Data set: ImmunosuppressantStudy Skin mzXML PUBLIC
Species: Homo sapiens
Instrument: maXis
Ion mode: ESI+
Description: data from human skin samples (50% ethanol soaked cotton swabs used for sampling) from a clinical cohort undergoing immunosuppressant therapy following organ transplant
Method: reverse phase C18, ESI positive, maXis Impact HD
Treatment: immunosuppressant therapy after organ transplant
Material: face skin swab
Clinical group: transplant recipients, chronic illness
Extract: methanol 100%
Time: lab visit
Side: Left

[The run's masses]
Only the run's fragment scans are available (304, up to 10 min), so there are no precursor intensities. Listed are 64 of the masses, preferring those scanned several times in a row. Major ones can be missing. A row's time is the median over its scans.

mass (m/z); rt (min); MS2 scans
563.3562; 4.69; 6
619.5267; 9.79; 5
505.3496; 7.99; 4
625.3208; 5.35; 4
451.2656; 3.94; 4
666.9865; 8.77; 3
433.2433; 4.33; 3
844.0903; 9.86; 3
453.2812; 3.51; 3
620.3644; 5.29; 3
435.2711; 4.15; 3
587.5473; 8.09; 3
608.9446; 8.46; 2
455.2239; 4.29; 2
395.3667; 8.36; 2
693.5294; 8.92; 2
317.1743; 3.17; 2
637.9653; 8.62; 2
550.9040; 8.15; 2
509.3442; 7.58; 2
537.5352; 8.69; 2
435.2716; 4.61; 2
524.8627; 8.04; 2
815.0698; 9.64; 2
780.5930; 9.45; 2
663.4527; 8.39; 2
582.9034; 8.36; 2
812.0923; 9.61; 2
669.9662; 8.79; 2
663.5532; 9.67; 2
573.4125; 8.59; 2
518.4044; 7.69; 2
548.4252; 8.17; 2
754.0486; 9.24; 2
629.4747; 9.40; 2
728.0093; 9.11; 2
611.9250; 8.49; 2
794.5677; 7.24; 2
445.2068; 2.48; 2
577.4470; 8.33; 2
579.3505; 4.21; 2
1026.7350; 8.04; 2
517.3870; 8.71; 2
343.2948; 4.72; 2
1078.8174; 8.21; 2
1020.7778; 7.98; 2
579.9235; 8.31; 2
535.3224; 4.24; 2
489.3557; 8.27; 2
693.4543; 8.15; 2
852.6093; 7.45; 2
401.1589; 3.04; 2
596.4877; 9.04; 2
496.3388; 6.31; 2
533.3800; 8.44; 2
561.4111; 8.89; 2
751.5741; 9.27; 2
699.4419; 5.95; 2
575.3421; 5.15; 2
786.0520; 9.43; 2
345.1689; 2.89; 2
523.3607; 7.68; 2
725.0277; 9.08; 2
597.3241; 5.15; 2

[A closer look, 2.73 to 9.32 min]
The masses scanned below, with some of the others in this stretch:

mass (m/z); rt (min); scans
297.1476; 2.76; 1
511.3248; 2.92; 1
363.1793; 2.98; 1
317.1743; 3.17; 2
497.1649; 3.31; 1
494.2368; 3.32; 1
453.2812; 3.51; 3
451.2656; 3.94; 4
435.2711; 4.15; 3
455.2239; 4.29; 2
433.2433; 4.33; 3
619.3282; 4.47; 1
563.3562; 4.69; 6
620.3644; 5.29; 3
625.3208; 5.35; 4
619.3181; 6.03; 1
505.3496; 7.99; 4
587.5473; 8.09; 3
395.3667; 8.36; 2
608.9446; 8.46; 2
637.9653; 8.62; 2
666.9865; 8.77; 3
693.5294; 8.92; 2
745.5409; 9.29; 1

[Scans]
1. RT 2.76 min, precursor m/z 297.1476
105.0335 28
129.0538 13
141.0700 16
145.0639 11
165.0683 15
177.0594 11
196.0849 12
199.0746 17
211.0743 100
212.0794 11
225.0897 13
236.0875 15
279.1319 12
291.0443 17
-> Best ion formula, uncertain: C19H21O3+. Confidence 0.77.
Peaks: 225.0897 = C15H13O2+; 211.0743 = C14H11O2+; 199.0746 = C13H11O2+; 145.0639 = C10H9O+; 141.0700 = C11H9+; 129.0538 = C6H9O3+; 105.0335 = C7H5O+

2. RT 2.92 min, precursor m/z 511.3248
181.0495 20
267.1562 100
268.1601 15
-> The ion is C26H48NaO8+. Confidence 0.98.
Peaks: 267.1562 = C13H24NaO4+; 181.0495 = C9H9O4+

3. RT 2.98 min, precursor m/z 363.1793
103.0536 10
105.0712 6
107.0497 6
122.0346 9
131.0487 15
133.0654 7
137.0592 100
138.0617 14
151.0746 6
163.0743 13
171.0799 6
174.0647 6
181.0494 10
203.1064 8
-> C20H26O6, [M+H]+: Secoisolariciresinol or an isomer (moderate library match). COc1cc(CC(CO)C(CO)Cc2ccc(O)c(OC)c2)ccc1O. Compound class: Lignans, neolignans and related compounds > Dibenzylbutane lignans.
Peaks: 203.1064 = C13H15O2+; 171.0799 = C12H11O+; 151.0746 = C9H11O2+; 137.0592 = C8H9O2+; 133.0654 = C9H9O+; 131.0487 = C9H7O+; 107.0497 = C7H7O+; 103.0536 = C8H7+

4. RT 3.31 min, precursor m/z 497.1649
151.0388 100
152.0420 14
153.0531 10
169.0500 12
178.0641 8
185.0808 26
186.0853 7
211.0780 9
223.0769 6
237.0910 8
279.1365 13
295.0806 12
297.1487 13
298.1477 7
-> Ion C23H29O12+, likely [M+H]+ of C23H28O12; structure open. Confidence 0.92. Class: Tannins.
Peaks: 297.1487 = C19H21O3+; 295.0806 = C14H15O7+; 279.1365 = C19H19O2+; 237.0910 = C16H13O2+; 223.0769 = C15H11O2+; 185.0808 = C9H13O4+; 169.0500 = C8H9O4+; 151.0388 = C8H7O3+
Chance of each structure for C23H28O12 [M+H]+: COc1cc(C(=O)OCC2OC(Oc3cc(OC)c(OC)c(OC)c3)C(O)C(O)C2O)ccc1O (0.52); something else (0.48)

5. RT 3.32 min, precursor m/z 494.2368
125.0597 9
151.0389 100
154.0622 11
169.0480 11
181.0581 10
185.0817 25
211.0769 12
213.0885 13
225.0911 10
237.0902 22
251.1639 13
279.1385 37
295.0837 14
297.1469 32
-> Ion C25H36NO9+, likely [M+NH4]+ of C25H32O9; structure open. Confidence 0.94.
Peaks: 297.1469 = C19H21O3+; 251.1639 = C15H23O3+; 237.0902 = C16H13O2+; 225.0911 = C15H13O2+; 185.0817 = C9H13O4+; 154.0622 = C8H10O3+•; 151.0389 = C8H7O3+; 125.0597 = C7H9O2+

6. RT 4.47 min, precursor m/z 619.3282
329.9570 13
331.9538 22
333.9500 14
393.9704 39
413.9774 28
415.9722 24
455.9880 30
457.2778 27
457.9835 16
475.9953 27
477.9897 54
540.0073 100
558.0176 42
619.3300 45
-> Losses from the precursor: C6H10O5 to 457.2778.

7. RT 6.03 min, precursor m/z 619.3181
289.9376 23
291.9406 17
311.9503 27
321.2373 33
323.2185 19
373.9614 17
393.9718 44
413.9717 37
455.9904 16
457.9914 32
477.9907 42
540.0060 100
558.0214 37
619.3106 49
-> No annotation.

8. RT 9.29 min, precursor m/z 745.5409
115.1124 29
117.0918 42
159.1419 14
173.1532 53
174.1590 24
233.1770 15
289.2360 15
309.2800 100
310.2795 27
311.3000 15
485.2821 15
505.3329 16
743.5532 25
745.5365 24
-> Fragments with one fitting formula: 117.0918 C6H13O2+, 115.1124 C7H15O+.

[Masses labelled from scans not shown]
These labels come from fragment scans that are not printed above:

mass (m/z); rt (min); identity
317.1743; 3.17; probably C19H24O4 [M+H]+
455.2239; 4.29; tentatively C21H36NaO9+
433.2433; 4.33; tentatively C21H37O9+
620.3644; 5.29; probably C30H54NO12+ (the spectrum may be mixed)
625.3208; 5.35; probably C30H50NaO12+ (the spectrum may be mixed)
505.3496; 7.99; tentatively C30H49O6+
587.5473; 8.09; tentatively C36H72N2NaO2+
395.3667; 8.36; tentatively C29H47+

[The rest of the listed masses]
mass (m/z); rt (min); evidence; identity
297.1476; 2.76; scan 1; tentatively C19H21O3+
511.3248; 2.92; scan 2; C26H48NaO8+
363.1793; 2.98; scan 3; tentatively Secoisolariciresinol or an isomer, C20H26O6 [M+H]+
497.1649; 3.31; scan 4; probably C23H28O12 [M+H]+
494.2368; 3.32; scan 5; probably C25H32O9 [M+NH4]+
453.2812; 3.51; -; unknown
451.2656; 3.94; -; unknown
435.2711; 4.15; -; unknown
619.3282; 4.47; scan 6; unknown
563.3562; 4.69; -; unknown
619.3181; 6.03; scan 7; unknown
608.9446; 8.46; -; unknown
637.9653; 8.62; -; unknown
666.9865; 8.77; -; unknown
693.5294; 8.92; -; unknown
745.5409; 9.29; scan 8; unknown